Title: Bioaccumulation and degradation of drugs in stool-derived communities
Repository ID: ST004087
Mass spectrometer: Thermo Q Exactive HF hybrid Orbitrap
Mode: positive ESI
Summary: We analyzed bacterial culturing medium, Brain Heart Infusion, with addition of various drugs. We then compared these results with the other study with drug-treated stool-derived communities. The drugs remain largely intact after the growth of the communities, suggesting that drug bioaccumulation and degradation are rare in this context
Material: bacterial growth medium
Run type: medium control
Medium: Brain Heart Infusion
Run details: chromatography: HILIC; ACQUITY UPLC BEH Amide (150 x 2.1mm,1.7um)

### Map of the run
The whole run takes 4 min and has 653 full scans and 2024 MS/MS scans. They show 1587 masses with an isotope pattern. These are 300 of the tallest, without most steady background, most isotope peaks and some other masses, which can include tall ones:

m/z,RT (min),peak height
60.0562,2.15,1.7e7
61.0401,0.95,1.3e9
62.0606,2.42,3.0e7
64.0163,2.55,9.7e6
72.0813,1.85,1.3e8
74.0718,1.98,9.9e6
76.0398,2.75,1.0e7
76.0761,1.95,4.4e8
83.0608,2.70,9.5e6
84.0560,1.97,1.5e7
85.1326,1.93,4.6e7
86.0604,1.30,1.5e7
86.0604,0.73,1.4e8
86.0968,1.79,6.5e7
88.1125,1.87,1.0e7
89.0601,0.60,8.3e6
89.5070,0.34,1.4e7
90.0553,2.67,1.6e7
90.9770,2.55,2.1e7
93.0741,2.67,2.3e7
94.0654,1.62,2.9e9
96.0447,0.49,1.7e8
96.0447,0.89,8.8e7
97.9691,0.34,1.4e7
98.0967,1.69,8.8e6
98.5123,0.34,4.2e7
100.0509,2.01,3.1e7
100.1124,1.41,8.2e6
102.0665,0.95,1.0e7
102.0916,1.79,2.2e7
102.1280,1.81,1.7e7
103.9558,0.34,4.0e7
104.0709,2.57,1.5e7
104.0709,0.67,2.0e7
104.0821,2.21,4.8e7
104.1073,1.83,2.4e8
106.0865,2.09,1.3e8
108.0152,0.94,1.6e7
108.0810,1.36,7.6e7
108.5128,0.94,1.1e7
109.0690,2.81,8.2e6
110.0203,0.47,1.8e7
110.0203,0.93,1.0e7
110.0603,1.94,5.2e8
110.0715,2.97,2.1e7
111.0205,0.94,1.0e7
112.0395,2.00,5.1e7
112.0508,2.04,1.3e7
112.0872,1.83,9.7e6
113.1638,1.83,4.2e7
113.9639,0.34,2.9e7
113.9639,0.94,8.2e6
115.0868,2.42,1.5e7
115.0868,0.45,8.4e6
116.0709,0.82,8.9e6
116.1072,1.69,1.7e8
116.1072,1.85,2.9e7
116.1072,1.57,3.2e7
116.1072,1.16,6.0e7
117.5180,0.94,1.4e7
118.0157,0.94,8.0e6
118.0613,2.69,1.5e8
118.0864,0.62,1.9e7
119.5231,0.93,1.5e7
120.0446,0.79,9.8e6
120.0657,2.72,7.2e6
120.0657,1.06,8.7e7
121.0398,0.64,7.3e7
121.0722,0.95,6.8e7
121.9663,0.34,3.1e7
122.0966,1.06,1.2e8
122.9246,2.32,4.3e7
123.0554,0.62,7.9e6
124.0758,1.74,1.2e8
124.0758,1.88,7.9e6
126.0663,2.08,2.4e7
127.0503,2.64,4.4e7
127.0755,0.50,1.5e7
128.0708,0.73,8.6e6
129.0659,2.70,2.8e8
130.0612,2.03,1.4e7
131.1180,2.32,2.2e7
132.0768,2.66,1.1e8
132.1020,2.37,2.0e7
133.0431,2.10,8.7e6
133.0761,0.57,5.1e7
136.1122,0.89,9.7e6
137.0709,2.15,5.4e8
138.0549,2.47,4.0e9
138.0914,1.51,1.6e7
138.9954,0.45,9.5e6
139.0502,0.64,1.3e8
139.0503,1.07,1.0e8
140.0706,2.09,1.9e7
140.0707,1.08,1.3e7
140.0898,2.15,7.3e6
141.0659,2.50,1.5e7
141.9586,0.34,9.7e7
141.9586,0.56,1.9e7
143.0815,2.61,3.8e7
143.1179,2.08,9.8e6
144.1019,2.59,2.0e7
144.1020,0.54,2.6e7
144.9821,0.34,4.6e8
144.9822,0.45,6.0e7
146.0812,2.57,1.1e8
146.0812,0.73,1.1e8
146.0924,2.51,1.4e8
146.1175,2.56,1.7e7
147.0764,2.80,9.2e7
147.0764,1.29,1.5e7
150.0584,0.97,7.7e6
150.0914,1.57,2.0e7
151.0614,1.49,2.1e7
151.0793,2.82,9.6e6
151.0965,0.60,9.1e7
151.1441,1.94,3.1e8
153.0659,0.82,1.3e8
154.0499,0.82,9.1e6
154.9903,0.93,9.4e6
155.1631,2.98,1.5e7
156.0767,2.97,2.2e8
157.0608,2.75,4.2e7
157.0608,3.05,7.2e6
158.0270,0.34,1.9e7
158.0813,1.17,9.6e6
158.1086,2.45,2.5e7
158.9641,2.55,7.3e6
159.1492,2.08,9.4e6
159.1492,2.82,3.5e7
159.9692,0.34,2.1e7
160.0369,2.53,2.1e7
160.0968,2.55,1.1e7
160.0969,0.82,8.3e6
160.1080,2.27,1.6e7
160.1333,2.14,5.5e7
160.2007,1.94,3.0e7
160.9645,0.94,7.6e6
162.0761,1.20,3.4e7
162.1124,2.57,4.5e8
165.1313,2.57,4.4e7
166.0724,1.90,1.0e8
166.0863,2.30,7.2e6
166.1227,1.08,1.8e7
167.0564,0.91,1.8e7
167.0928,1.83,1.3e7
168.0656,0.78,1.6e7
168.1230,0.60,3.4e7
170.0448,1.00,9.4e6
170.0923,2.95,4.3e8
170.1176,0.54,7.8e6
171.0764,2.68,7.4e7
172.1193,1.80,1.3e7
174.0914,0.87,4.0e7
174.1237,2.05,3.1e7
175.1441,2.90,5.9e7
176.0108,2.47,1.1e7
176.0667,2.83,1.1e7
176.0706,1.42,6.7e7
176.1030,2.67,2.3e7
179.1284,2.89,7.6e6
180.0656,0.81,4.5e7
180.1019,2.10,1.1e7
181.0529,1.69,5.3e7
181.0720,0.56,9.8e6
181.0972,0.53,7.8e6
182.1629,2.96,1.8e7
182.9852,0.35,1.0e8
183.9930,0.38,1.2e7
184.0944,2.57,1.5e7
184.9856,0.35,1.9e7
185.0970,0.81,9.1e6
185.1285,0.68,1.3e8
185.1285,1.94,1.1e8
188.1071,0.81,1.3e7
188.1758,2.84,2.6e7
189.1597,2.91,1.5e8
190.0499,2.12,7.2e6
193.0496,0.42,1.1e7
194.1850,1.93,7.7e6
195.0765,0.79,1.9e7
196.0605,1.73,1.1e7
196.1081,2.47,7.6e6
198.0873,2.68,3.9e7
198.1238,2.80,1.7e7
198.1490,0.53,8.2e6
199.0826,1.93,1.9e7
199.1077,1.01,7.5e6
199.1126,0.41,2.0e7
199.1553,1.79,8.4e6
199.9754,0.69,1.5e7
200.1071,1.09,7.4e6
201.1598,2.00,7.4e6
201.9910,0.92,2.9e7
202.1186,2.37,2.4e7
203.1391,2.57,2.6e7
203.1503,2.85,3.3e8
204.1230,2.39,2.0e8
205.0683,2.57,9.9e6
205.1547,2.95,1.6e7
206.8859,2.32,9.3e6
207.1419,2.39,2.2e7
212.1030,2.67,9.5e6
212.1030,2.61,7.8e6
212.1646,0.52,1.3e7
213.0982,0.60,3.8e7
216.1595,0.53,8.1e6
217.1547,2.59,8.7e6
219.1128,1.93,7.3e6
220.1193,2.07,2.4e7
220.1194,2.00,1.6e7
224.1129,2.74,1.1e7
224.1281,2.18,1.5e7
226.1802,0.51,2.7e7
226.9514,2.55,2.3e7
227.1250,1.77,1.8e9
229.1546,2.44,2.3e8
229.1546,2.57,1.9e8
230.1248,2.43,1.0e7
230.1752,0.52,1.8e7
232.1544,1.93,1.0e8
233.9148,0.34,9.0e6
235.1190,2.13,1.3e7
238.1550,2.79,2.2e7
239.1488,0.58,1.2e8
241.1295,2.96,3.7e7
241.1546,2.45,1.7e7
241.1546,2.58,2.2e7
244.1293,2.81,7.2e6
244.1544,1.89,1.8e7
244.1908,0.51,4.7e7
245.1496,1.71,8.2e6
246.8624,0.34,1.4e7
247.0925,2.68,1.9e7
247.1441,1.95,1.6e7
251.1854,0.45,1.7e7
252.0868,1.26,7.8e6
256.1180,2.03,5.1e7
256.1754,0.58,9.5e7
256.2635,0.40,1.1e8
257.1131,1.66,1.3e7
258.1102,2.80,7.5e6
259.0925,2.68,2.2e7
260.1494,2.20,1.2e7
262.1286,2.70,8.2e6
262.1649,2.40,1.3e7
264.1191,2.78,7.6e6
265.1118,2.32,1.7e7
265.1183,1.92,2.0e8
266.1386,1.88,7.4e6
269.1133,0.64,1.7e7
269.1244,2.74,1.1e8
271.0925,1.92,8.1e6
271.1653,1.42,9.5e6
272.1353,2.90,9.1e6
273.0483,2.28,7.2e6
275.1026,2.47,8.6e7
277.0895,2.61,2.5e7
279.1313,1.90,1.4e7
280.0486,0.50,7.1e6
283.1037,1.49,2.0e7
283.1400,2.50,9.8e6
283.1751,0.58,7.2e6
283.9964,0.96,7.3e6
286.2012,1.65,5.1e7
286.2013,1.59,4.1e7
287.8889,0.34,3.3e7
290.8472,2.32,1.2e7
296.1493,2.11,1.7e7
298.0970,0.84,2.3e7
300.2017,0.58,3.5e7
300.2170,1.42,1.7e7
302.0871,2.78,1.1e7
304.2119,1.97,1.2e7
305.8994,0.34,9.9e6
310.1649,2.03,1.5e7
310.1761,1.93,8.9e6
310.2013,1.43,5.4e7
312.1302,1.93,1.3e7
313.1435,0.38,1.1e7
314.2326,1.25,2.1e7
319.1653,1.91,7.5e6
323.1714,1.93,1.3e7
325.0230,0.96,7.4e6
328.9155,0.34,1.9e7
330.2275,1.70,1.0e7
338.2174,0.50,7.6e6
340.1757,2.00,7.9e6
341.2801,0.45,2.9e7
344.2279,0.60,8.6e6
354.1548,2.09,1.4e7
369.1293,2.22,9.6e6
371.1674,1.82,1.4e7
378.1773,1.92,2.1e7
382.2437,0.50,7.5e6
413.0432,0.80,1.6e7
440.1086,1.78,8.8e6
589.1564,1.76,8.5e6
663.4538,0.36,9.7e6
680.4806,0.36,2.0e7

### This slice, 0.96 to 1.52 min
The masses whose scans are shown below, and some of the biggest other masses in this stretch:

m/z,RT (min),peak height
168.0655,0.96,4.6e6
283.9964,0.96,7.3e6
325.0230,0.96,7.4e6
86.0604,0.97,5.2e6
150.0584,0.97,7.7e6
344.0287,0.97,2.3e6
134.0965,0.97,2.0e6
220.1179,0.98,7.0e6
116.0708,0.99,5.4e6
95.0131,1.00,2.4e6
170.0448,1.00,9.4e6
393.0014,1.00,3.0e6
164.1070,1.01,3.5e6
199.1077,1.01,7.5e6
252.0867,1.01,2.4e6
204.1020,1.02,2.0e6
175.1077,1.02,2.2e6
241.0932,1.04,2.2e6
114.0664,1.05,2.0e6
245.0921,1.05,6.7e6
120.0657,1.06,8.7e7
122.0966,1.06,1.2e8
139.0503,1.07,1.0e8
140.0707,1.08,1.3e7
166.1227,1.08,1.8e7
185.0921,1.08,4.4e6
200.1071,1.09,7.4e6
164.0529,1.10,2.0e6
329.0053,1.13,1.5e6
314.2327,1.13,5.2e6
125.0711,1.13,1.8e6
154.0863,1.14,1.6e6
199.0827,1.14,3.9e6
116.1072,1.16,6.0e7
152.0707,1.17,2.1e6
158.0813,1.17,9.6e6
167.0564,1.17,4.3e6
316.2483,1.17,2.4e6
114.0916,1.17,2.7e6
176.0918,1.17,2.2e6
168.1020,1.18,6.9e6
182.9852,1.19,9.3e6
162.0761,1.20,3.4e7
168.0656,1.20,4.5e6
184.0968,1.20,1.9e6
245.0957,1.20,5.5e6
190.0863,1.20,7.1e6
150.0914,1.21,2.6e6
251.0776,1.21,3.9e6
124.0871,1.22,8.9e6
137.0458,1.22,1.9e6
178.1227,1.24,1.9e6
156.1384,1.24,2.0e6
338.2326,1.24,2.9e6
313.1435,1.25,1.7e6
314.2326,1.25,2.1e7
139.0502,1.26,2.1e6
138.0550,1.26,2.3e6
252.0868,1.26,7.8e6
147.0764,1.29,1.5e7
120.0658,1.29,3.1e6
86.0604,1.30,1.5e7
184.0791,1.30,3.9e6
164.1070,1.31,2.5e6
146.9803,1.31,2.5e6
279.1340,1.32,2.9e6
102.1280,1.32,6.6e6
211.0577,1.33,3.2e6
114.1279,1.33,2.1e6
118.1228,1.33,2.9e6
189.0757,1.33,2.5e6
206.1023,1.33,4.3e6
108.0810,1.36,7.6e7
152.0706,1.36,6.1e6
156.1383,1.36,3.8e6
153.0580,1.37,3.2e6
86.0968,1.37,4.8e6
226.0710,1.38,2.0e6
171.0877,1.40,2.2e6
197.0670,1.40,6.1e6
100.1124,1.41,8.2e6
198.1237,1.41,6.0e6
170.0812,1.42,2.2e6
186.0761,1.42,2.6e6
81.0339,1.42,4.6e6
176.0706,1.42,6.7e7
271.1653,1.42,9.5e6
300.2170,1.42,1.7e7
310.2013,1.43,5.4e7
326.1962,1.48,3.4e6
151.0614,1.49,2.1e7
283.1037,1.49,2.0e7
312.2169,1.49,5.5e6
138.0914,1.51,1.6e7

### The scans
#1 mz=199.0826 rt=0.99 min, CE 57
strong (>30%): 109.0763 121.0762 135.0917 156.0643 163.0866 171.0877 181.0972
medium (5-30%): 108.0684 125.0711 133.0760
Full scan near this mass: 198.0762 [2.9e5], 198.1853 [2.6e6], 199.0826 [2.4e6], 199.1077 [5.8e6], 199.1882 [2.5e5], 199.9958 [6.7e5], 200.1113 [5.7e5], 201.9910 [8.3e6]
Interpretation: Likely formula C7H10N4O3 ([M+H]+, ion C7H11N4O3+). The spectrum may be mixed.

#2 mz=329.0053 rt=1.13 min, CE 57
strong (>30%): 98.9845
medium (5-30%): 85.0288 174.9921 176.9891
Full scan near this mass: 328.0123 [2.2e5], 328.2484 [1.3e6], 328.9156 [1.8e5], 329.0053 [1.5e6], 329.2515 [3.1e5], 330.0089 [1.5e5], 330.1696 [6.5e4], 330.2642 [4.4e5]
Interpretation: Ion formula probably C9H19Cl3O4P+. What was isolated is the M+2 isotope of that ion.

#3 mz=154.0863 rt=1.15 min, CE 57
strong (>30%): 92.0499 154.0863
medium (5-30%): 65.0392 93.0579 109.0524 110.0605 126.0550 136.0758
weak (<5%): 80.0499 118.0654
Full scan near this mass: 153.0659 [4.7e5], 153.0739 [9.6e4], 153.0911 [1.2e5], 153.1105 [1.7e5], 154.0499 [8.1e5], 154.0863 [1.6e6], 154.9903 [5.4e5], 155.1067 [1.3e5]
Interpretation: Ion formula C8H12NO2+; adduct and structure open. Confidence 0.99.
Ranked candidates for C8H11NO2 [M+H]+: 3-(1-oxidopyridin-1-ium-3-yl)propan-1-ol, [O-][n+]1cccc(CCCO)c1, p=25%; 1-(1-oxidopyridin-1-ium-3-yl)propan-2-ol, CC(O)Cc1ccc[n+]([O-])c1, p=10%; something else, p=65%
Fragment ions: 65.0392 C5H5+; 80.0499 C5H6N+; 92.0499 C6H6N+; 93.0579 C6H7N+•; 109.0524 C6H7NO+•; 110.0605 C6H8NO+; 118.0654 C8H8N+; 126.0550 C6H8NO2+; 136.0758 C8H10NO+; 154.0863 precursor

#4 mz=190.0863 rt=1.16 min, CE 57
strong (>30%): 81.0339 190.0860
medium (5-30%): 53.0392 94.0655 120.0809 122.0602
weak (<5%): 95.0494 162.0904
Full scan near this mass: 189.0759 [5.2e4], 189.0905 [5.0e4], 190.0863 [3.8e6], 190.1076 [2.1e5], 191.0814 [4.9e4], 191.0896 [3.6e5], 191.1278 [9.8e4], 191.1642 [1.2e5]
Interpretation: Ion formula C11H12NO2+; adduct and structure open. Confidence 0.99.
Fragment ions: 53.0392 C4H5+; 81.0339 C5H5O+; 94.0655 C6H8N+; 95.0494 C6H7O+; 120.0809 C8H10N+; 122.0602 C7H8NO+; 190.0860 precursor

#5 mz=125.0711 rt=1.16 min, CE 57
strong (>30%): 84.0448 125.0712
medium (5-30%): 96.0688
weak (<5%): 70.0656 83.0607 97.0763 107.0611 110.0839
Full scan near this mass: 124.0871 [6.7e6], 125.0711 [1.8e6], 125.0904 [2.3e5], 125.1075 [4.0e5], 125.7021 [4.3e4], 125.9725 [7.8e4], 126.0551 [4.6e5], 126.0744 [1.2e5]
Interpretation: Ion formula C6H9N2O+; adduct and structure open. Confidence 1.00.
Fragment ions: 70.0656 C4H8N+; 83.0607 C4H7N2+; 84.0448 C4H6NO+; 97.0763 C5H9N2+; 107.0611 C6H7N2+; 125.0712 precursor

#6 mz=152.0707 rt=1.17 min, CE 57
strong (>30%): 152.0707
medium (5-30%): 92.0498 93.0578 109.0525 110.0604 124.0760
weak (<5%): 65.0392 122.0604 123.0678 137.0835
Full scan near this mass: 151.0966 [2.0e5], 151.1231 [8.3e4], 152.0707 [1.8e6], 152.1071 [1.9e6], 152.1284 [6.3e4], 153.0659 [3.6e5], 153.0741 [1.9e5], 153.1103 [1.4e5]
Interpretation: Ion formula C8H10NO2+; adduct and structure open. Confidence 0.99.
Ranked candidates: methyl 1-methylpyridin-1-ium-3-carboxylate, COC(=O)c1ccc[n+](C)c1 as [M]+, p=20%; methyl 6-methylpyridine-3-carboxylate, COC(=O)c1ccc(C)nc1 as [M+H]+, p=5%; something else, p=75%
Fragment ions: 65.0392 C5H5+; 92.0498 C6H6N+; 93.0578 C6H7N+•; 109.0525 C6H7NO+•; 110.0604 C6H8NO+; 122.0604 C7H8NO+; 123.0678 C7H9NO+•; 124.0760 C7H10NO+; 152.0707 precursor

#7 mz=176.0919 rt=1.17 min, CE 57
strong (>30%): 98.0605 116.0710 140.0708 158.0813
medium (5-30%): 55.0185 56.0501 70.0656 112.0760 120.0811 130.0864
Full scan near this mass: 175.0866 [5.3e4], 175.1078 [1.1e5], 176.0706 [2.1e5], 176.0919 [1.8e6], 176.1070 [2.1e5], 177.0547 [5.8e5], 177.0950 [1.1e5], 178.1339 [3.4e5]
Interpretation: Likely formula C7H13NO4 ([M+H]+, ion C7H14NO4+). Confidence 0.98.
Fragment ions: 55.0185 C3H3O+; 56.0501 C3H6N+; 70.0656 C4H8N+; 98.0605 C5H8NO+; 112.0760 C6H10NO+; 116.0710 C5H10NO2+; 130.0864 C6H12NO2+; 140.0708 C7H10NO2+; 158.0813 C7H12NO3+

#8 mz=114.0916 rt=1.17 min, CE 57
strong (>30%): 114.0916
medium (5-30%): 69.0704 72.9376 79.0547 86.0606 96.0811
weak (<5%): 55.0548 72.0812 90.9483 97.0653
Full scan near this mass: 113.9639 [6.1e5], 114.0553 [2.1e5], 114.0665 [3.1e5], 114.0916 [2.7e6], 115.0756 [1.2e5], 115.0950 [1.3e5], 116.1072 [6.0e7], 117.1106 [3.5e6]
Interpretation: Ion formula C6H12NO+; adduct and structure open. Confidence 1.00.
Fragment ions: 55.0548 C4H7+; 69.0704 C5H9+; 72.0812 C4H10N+; 79.0547 C6H7+; 86.0606 C4H8NO+; 96.0811 C6H10N+; 97.0653 C6H9O+; 114.0916 precursor

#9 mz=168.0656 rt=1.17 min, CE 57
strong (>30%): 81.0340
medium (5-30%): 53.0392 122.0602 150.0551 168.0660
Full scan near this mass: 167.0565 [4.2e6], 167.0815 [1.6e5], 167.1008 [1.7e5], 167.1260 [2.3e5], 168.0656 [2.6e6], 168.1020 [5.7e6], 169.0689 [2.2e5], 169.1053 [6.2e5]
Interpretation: Ion formula C8H10NO3+; adduct and structure open. Confidence 0.99.
Fragment ions: 53.0392 C4H5+; 81.0340 C5H5O+; 122.0602 C7H8NO+; 150.0551 C8H8NO2+; 168.0660 precursor

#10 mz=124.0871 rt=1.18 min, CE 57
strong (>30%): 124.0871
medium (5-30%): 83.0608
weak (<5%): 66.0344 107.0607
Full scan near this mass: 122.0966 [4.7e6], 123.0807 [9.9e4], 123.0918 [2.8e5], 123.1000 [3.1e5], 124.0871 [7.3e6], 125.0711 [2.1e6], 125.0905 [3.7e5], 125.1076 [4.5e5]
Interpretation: Ion formula C6H10N3+; adduct and structure open. Confidence 0.99.
Fragment ions: 66.0344 C4H4N+; 83.0608 C4H7N2+; 107.0607 C6H7N2+; 124.0871 precursor

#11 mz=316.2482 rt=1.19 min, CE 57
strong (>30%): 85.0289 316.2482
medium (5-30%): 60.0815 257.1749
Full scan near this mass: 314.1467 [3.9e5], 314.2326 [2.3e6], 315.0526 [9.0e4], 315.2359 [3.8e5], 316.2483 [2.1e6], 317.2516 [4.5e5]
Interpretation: Lipid CAR 10:0 (C17H33NO4, [M+H]+), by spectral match.
Fragment ions: 60.0815 C3H10N+; 85.0289 C4H5O2+; 257.1749 C14H25O4+; 316.2482 precursor

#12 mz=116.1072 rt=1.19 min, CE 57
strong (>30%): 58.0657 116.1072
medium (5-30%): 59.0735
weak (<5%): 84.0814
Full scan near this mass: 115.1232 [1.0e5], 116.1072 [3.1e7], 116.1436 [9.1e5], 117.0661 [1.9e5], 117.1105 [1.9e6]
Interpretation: Ion formula C6H14NO+; adduct and structure open. Confidence 1.00.
Ranked candidates for C6H14NO [M]+: Acetonyltrimethylammonium, CC(=O)C[N+](C)(C)C, p=36%; 2-methoxyethenyl(trimethyl)azanium, COC=C[N+](C)(C)C, p=4%; trimethyl(prop-2-enoxy)azanium, C=CCO[N+](C)(C)C, p=3%; something else, p=57%
Fragment ions: 58.0657 C3H8N+; 84.0814 C5H10N+; 116.1072 precursor

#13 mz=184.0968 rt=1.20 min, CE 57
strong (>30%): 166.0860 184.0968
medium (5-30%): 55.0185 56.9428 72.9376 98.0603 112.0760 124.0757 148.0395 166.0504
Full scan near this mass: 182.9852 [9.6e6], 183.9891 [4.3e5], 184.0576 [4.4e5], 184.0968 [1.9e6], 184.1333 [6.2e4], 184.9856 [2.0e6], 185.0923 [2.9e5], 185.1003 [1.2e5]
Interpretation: Ion formula probably C9H14NO3+. Confidence 0.86.
Fragment ions: 55.0185 C3H3O+; 98.0603 C5H8NO+; 112.0760 C6H10NO+; 124.0757 C7H10NO+; 166.0860 C9H12NO2+; 184.0968 precursor

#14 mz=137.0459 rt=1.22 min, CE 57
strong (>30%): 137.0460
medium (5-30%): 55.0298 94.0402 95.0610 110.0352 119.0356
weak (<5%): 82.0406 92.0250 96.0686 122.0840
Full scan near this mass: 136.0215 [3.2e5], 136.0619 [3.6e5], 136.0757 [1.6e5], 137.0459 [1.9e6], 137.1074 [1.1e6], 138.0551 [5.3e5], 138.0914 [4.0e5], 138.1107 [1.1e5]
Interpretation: Likely formula C5H4N4O ([M+H]+, ion C5H5N4O+). Confidence 0.95.
Ranked candidates for C5H4N4O [M+H]+: Hypoxanthine, Oc1ncnc2nc[nH]c12, p=38%; Allopurinol, Oc1ncnc2n[nH]cc12, p=12%; 3H-[1,2,4]triazolo[1,5-c]pyrimidin-7-one, O=c1cc2nc[nH]n2cn1, p=4%; something else, p=46%
Fragment ions: 55.0298 C2H3N2+; 82.0406 C3H4N3+; 92.0250 C4H2N3+; 94.0402 C4H4N3+; 110.0352 C4H4N3O+; 119.0356 C5H3N4+; 137.0460 precursor

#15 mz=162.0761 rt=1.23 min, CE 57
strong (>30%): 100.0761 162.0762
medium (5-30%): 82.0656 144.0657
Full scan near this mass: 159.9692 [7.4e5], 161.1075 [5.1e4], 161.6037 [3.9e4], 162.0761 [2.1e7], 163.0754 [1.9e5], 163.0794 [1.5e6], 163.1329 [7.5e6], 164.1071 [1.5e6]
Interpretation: Ion formula C6H12NO4+; adduct and structure open. Confidence 0.99.
Fragment ions: 82.0656 C5H8N+; 100.0761 C5H10NO+; 144.0657 C6H10NO3+; 162.0762 precursor

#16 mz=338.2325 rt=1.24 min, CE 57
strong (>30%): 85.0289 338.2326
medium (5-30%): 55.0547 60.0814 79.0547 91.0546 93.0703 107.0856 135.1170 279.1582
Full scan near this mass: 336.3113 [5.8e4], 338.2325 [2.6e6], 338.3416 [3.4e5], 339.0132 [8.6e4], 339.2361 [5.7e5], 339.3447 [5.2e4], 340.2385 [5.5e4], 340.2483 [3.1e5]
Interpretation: Ion formula C19H32NO4+; adduct and structure open. Confidence 1.00.
Fragment ions: 55.0547 C4H7+; 60.0814 C3H10N+; 79.0547 C6H7+; 85.0289 C4H5O2+; 91.0546 C7H7+; 93.0703 C7H9+; 107.0856 C8H11+; 135.1170 C10H15+; 338.2326 precursor

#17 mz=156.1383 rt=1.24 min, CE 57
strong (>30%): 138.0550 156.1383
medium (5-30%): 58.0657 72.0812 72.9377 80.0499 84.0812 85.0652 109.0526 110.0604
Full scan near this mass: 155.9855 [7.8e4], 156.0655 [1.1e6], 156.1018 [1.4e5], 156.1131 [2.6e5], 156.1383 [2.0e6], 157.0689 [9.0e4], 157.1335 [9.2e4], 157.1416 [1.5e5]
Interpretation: Ion formula probably C9H18NO+.

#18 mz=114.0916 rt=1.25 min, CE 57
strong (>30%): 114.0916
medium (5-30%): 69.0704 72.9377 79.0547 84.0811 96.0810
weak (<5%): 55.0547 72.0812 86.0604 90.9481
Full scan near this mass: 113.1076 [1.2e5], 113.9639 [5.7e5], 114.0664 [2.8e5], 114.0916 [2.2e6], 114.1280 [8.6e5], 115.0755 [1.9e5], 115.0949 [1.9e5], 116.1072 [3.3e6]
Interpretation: Ion formula C6H12NO+; adduct and structure open. Confidence 1.00.
Fragment ions: 55.0547 C4H7+; 69.0704 C5H9+; 72.0812 C4H10N+; 79.0547 C6H7+; 84.0811 C5H10N+; 86.0604 C4H8NO+; 96.0810 C6H10N+; 114.0916 precursor

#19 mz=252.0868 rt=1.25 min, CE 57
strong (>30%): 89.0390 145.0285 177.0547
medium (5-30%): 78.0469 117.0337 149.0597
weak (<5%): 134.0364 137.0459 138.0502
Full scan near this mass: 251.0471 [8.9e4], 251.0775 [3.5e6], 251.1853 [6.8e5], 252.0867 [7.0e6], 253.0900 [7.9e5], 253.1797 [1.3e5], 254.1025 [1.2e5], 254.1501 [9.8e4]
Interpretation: Ion formula C12H14NO5+; adduct and structure open. Confidence 1.00.
Fragment ions: 89.0390 C7H5+; 117.0337 C8H5O+; 145.0285 C9H5O2+; 149.0597 C9H9O2+; 177.0547 C10H9O3+

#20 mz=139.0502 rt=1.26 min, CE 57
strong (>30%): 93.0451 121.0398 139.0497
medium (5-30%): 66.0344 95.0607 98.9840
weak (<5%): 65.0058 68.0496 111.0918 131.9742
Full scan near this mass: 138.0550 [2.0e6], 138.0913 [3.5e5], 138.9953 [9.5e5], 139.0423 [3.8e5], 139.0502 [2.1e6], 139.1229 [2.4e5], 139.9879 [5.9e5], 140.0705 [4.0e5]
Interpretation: C6H6N2O2, seen as [M+H]+. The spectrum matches Urocanic acid, O=C(O)C=Cc1cnc[nH]1 (MSI level 2). No standard was run, so an isomer is possible.
Fragment ions: 66.0344 C4H4N+; 68.0496 C4H6N+; 93.0451 C5H5N2+; 95.0607 C5H7N2+; 121.0398 C6H5N2O+; 139.0497 precursor

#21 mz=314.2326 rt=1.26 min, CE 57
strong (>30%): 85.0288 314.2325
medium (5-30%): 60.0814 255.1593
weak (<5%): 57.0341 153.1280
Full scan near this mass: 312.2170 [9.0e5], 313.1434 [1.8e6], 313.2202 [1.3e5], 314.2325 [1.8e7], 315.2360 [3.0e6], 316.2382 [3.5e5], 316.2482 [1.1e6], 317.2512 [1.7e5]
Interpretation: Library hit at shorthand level: CAR 10:1 | C17H32NO4 | [M]+.
Fragment ions: 60.0814 C3H10N+; 85.0288 C4H5O2+; 153.1280 C10H17O+; 255.1593 C14H23O4+; 314.2325 precursor

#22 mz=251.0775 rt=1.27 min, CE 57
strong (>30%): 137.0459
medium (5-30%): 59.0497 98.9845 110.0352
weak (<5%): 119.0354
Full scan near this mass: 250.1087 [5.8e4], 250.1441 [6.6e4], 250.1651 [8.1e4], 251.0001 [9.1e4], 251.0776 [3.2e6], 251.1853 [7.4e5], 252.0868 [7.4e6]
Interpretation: Likely formula C10H10N4O4 ([M+H]+, ion C10H11N4O4+). Confidence 0.97.
Ranked candidates for C10H10N4O4 [M+H]+: O=c1[nH]cnc2c1ncn2C1OC(CO)=CC1O, p=7%; O=c1[nH]cnc2c1ncn2C1C=C(O)C(CO)O1 (in silico), p=4%; something else, p=89%
Fragment ions: 59.0497 C3H7O+; 110.0352 C4H4N3O+; 119.0354 C5H3N4+; 137.0459 C5H5N4O+

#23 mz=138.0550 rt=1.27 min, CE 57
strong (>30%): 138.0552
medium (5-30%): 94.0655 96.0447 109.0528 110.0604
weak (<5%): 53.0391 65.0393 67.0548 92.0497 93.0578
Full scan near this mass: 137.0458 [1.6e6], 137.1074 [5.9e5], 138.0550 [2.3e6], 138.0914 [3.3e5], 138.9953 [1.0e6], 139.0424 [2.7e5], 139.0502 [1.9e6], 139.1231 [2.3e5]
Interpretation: Ion formula C7H8NO2+; adduct and structure open. Confidence 1.00. Likely class: Pyridines and derivatives.
Fragment ions: 53.0391 C4H5+; 65.0393 C5H5+; 67.0548 C5H7+; 92.0497 C6H6N+; 93.0578 C6H7N+•; 94.0655 C6H8N+; 96.0447 C5H6NO+; 109.0528 C6H7NO+•; 110.0604 C6H8NO+; 138.0552 precursor

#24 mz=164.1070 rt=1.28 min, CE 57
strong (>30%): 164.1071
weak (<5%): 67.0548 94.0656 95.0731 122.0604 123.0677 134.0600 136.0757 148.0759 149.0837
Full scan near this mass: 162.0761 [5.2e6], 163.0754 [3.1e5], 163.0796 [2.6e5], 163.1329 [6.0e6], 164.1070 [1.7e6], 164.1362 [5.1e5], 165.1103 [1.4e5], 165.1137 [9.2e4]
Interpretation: Ion formula C10H14NO+; adduct and structure open. Confidence 0.99.
Fragment ions: 67.0548 C5H7+; 94.0656 C6H8N+; 122.0604 C7H8NO+; 123.0677 C7H9NO+•; 134.0600 C8H8NO+; 136.0757 C8H10NO+; 148.0759 C9H10NO+; 149.0837 C9H11NO+•; 164.1071 precursor

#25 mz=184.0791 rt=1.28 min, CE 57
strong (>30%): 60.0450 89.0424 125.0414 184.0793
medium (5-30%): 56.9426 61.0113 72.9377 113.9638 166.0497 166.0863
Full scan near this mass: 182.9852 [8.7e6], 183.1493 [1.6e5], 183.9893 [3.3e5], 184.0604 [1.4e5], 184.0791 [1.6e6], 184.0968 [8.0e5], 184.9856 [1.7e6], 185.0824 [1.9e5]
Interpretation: Ion formula probably C9H14NOS+. Confidence 0.54.
Fragment ions: 60.0450 C2H6NO+; 61.0113 C2H5S+; 89.0424 C4H9S+; 125.0414 C7H9S+; 184.0793 precursor

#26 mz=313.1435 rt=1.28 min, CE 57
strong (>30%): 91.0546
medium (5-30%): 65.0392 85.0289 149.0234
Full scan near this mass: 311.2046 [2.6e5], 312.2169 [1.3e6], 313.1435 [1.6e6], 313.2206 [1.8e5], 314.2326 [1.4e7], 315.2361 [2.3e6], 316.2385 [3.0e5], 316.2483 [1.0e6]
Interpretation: Ion formula C19H21O4+; adduct and structure open. Confidence 1.00.
Fragment ions: 65.0392 C5H5+; 85.0289 C4H5O2+; 91.0546 C7H7+; 149.0234 C8H5O3+

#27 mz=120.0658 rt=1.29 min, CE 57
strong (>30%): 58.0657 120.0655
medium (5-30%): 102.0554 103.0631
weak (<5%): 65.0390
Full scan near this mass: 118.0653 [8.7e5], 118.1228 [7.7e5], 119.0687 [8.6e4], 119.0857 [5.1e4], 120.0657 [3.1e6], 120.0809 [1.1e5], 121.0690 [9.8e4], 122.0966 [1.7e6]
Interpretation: Ion formula C4H10NO3+; adduct and structure open. Confidence 1.00.
Ranked candidates for C4H9NO3 [M+H]+: 2-hydroxy-N,N-dimethyl-2-oxoethanamine oxide, C[N+](C)([O-])CC(=O)O (in silico), p=7%; 2-[hydroxy(methyl)amino]propanoic acid, CC(C(=O)O)N(C)O (in silico), p=4%; something else, p=89%
Fragment ions: 58.0657 C3H8N+; 102.0554 C4H8NO2+; 120.0655 precursor

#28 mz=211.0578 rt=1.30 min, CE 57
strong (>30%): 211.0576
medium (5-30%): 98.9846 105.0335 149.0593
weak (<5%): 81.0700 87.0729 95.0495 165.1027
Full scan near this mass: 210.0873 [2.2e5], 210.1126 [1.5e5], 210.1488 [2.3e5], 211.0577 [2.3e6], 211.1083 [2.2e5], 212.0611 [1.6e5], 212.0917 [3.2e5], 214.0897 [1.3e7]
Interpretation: Ion formula probably C8H12NaO5+. Confidence 0.50.
Fragment ions: 81.0700 C6H9+; 95.0495 C6H7O+; 105.0335 C7H5O+; 211.0576 precursor

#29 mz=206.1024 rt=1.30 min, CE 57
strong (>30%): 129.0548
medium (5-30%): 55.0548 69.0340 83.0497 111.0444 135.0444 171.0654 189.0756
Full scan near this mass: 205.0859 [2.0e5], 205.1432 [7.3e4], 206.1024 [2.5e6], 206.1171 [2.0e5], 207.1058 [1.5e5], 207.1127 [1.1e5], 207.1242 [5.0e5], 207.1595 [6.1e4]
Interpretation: Comes out with scan 28, and the two masses fit one molecule, C8H12O5, as [M+Na]+ there and [M+NH4]+ here. The ion is then C8H16NO5+.
Ranked candidates for C8H12O5 [M+NH4]+: 2-[(2S,5R)-5-(carboxymethyl)oxolan-2-yl]acetic acid, O=C(O)CC1CCC(CC(=O)O)O1, p=10%; [(2S,4R)-4-hydroxy-6-oxooxan-2-yl]methyl acetate, CC(=O)OCC1CC(O)CC(=O)O1, p=7%; something else, p=83%
Fragment ions: 55.0548 C4H7+; 69.0340 C4H5O+; 83.0497 C5H7O+; 111.0444 C6H7O2+; 129.0548 C6H9O3+; 135.0444 C8H7O2+; 171.0654 C8H11O4+; 189.0756 C8H13O5+

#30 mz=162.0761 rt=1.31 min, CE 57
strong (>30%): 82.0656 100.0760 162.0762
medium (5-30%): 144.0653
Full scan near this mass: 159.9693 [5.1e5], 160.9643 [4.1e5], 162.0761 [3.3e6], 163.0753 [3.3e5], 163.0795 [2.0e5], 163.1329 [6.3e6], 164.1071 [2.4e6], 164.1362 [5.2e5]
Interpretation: Ion formula C6H12NO4+; adduct and structure open. Confidence 0.99.
Fragment ions: 82.0656 C5H8N+; 100.0760 C5H10NO+; 144.0653 C6H10NO3+; 162.0762 precursor

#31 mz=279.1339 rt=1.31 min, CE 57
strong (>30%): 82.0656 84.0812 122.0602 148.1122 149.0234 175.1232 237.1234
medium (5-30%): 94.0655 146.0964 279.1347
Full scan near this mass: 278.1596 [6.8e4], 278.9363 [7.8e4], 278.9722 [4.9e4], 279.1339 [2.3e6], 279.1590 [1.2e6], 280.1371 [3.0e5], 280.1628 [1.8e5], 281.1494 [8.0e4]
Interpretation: Ion formula probably C14H19N2O4+. Confidence 0.52.
Fragment ions: 82.0656 C5H8N+; 84.0812 C5H10N+; 94.0655 C6H8N+; 122.0602 C7H8NO+; 146.0964 C10H12N+; 148.1122 C10H14N+; 149.0234 C8H5O3+; 175.1232 C11H15N2+; 237.1234 C12H17N2O3+; 279.1347 precursor

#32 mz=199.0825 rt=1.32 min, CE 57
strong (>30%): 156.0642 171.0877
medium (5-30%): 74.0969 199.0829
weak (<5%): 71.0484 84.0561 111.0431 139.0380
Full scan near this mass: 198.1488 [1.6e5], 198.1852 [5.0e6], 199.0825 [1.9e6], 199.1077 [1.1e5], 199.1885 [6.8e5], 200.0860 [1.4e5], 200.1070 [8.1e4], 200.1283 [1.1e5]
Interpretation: Likely formula C7H10N4O3 ([M+H]+, ion C7H11N4O3+). Confidence 0.96.
Ranked candidates for C7H10N4O3 [M+H]+: CNc1[nH]c(=O)[nH]c(=O)c1N(C)C=O, p=4%; CN(C=O)c1c(N)[nH]c(=O)n(C)c1=O, p=4%; 6-Amino-5-(N-methylformylamino)-1-methyluracil, CN(C=O)c1c(N)n(C)c(=O)[nH]c1=O, p=4%; something else, p=88%
Fragment ions: 71.0484 C4H7O+; 84.0561 C3H6N3+; 156.0642 C5H8N4O2+•; 171.0877 C6H11N4O2+; 199.0829 precursor

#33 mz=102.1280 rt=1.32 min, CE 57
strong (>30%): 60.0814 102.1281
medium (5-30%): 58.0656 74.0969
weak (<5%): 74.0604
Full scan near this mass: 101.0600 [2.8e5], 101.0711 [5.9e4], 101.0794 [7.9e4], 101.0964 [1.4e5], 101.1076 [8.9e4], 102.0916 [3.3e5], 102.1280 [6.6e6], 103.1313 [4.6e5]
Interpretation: Ion formula C6H16N+; adduct and structure open. Confidence 1.00.
Fragment ions: 58.0656 C3H8N+; 60.0814 C3H10N+; 74.0969 C4H12N+; 102.1281 precursor

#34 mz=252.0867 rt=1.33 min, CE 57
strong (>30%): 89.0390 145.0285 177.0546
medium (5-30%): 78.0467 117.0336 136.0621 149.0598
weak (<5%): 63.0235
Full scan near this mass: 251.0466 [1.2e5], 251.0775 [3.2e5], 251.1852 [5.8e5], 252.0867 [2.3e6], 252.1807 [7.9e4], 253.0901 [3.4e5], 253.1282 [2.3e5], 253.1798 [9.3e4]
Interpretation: Ion formula C12H14NO5+; adduct and structure open. Confidence 1.00.
Fragment ions: 63.0235 C5H3+; 89.0390 C7H5+; 117.0336 C8H5O+; 145.0285 C9H5O2+; 149.0598 C9H9O2+; 177.0546 C10H9O3+

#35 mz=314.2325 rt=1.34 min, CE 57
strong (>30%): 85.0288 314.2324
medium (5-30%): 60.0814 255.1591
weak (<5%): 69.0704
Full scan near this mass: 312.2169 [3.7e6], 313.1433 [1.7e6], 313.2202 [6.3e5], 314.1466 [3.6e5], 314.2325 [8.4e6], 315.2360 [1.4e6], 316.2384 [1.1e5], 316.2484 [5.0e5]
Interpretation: [M+H]+ of CAR 10:1, C17H31NO4 (rule-based lipid annotation).
Fragment ions: 60.0814 C3H10N+; 69.0704 C5H9+; 85.0288 C4H5O2+; 255.1591 C14H23O4+; 314.2324 precursor

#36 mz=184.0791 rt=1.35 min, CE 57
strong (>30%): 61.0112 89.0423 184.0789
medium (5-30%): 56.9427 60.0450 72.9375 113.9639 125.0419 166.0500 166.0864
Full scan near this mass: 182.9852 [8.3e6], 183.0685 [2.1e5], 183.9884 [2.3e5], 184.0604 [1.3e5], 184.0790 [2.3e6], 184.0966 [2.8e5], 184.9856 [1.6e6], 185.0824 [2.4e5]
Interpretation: Ion formula probably C9H14NOS+. Confidence 0.54.
Fragment ions: 60.0450 C2H6NO+; 61.0112 C2H5S+; 89.0423 C4H9S+; 125.0419 C7H9S+; 184.0789 precursor

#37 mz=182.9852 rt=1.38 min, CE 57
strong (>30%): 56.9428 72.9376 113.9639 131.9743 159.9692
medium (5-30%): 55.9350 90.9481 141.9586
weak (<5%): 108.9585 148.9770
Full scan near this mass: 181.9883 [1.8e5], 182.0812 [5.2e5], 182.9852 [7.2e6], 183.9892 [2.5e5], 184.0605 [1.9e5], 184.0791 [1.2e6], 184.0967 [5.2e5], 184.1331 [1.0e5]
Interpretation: Likely inorganic or metal-containing ion. Confidence 0.80.

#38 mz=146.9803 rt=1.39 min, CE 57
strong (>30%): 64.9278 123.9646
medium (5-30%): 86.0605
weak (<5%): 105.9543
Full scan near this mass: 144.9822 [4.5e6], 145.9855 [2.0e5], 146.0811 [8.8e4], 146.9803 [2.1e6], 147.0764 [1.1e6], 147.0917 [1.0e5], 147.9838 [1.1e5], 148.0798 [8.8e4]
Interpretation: Likely inorganic or metal-containing ion. Confidence 0.80.

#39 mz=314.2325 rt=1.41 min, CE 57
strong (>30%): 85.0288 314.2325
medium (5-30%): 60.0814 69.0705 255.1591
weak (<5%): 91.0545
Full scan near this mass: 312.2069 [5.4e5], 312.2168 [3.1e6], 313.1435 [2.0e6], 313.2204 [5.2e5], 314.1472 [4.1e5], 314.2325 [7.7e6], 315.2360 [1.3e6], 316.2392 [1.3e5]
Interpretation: Lipid: CAR 10:1 (C17H31NO4, [M+H]+).
Fragment ions: 60.0814 C3H10N+; 69.0705 C5H9+; 85.0288 C4H5O2+; 91.0545 C7H7+; 255.1591 C14H23O4+; 314.2325 precursor

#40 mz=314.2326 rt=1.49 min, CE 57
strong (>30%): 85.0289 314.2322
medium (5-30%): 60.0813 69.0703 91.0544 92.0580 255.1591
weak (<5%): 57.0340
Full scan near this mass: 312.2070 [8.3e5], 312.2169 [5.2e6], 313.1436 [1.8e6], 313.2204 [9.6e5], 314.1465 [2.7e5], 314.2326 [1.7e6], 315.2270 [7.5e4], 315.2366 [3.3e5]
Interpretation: Fragments are those of a acylcarnitine. Mass fits CAR 10:1, C17H31NO4, as [M+H]+.
Fragment ions: 57.0340 C3H5O+; 60.0813 C3H10N+; 69.0703 C5H9+; 85.0289 C4H5O2+; 91.0544 C7H7+; 255.1591 C14H23O4+; 314.2322 precursor

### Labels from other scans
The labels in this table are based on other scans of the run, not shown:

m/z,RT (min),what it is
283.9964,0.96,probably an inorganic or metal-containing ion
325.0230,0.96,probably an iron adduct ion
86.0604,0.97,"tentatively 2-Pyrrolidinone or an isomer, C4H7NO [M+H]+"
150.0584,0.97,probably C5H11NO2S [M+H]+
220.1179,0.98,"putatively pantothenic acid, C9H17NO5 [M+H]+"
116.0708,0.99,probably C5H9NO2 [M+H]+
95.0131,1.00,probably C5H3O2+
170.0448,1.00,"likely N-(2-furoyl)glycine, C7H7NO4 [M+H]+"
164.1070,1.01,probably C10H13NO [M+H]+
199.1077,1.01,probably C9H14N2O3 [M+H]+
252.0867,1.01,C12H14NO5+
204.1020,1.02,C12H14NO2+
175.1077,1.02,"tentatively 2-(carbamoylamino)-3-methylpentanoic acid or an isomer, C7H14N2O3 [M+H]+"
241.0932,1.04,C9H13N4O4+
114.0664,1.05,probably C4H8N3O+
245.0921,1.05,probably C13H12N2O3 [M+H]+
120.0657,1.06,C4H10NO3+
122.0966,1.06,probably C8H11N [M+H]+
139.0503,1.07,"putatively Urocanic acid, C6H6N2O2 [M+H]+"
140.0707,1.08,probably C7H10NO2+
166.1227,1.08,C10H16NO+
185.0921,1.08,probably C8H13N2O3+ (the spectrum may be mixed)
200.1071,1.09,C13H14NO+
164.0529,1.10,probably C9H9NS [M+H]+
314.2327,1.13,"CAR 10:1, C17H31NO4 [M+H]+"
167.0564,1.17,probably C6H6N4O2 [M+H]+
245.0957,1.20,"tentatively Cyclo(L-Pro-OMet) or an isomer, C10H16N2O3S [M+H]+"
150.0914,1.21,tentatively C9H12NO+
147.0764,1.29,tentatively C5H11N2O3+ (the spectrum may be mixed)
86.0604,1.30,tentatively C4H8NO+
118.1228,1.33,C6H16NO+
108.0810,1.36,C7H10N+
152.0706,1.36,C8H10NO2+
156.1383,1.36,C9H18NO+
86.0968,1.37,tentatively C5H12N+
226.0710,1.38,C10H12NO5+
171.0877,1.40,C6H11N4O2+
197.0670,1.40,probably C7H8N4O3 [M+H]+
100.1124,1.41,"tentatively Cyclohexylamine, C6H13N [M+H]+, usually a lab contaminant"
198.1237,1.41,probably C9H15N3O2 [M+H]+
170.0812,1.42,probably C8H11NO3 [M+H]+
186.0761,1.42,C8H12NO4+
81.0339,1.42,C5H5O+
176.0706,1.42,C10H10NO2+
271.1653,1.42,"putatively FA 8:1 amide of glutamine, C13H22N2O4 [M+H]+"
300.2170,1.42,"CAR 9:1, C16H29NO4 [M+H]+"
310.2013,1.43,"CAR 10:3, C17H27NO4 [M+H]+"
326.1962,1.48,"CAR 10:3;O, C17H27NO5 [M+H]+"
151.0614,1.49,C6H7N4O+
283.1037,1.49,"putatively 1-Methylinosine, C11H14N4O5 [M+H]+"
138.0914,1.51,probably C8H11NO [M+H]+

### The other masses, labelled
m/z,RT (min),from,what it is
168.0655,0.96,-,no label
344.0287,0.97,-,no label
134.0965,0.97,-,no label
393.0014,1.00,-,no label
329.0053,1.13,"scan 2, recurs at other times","perhaps an isotope peak of C9H19Cl3O4P+ (perhaps background, or a peak's tail)"
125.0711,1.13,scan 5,C6H9N2O+
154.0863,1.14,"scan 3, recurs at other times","C8H12NO2+ (perhaps background, or a peak's tail)"
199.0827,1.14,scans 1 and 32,probably C7H10N4O3 [M+H]+ (the spectrum may be mixed)
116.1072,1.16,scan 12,C6H14NO+
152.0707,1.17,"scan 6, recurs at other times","C8H10NO2+ (perhaps background, or a peak's tail)"
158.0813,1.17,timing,probably [M+H-H2O]+ of the molecule that gives 176.0918 (C7H13NO4)
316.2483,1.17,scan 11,"putatively CAR 10:0, C17H33NO4 [M+H]+"
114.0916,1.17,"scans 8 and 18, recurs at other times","C6H12NO+ (perhaps background, or a peak's tail)"
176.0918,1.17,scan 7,probably C7H13NO4 [M+H]+
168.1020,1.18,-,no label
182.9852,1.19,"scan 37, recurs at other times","probably an inorganic or metal-containing ion (perhaps background, or a peak's tail)"
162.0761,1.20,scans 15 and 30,C6H12NO4+
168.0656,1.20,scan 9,C8H10NO3+
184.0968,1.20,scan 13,tentatively C9H14NO3+
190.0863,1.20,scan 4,C11H12NO2+
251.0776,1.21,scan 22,probably C10H10N4O4 [M+H]+
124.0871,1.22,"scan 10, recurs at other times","C6H10N3+ (perhaps background, or a peak's tail)"
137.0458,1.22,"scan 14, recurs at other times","probably C5H4N4O [M+H]+ (perhaps background, or a peak's tail)"
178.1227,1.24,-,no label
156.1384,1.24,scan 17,tentatively C9H18NO+
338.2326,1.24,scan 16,C19H32NO4+
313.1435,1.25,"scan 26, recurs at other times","C19H21O4+ (perhaps background, or a peak's tail)"
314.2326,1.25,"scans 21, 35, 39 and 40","putatively CAR 10:1, C17H32NO4 [M]+"
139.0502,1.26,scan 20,"putatively Urocanic acid, C6H6N2O2 [M+H]+"
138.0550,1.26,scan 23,C7H8NO2+
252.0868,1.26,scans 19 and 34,C12H14NO5+
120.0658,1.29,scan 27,C4H10NO3+
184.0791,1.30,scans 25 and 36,tentatively C9H14NOS+
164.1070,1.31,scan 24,C10H14NO+
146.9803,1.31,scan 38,probably an inorganic or metal-containing ion
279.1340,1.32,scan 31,tentatively C14H19N2O4+
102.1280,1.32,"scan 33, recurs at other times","C6H16N+ (perhaps background, or a peak's tail)"
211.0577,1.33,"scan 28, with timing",probably [M+Na]+ of the molecule that gives 206.1023 (C8H12O5)
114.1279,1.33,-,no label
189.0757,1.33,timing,probably [M+H]+ of the molecule that gives 206.1023 (C8H12O5)
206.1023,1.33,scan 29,probably C8H12O5 [M+NH4]+
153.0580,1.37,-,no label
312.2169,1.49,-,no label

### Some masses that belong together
- At 1.17 min, 2 masses probably come from one molecule, C7H13NO4: 176.0918 [M+H]+ and 158.0813 [M+H-H2O]+.
- At 1.33 min, 3 masses probably come from one molecule, C8H12O5: 206.1023 [M+NH4]+, 189.0757 [M+H]+ and 211.0577 [M+Na]+.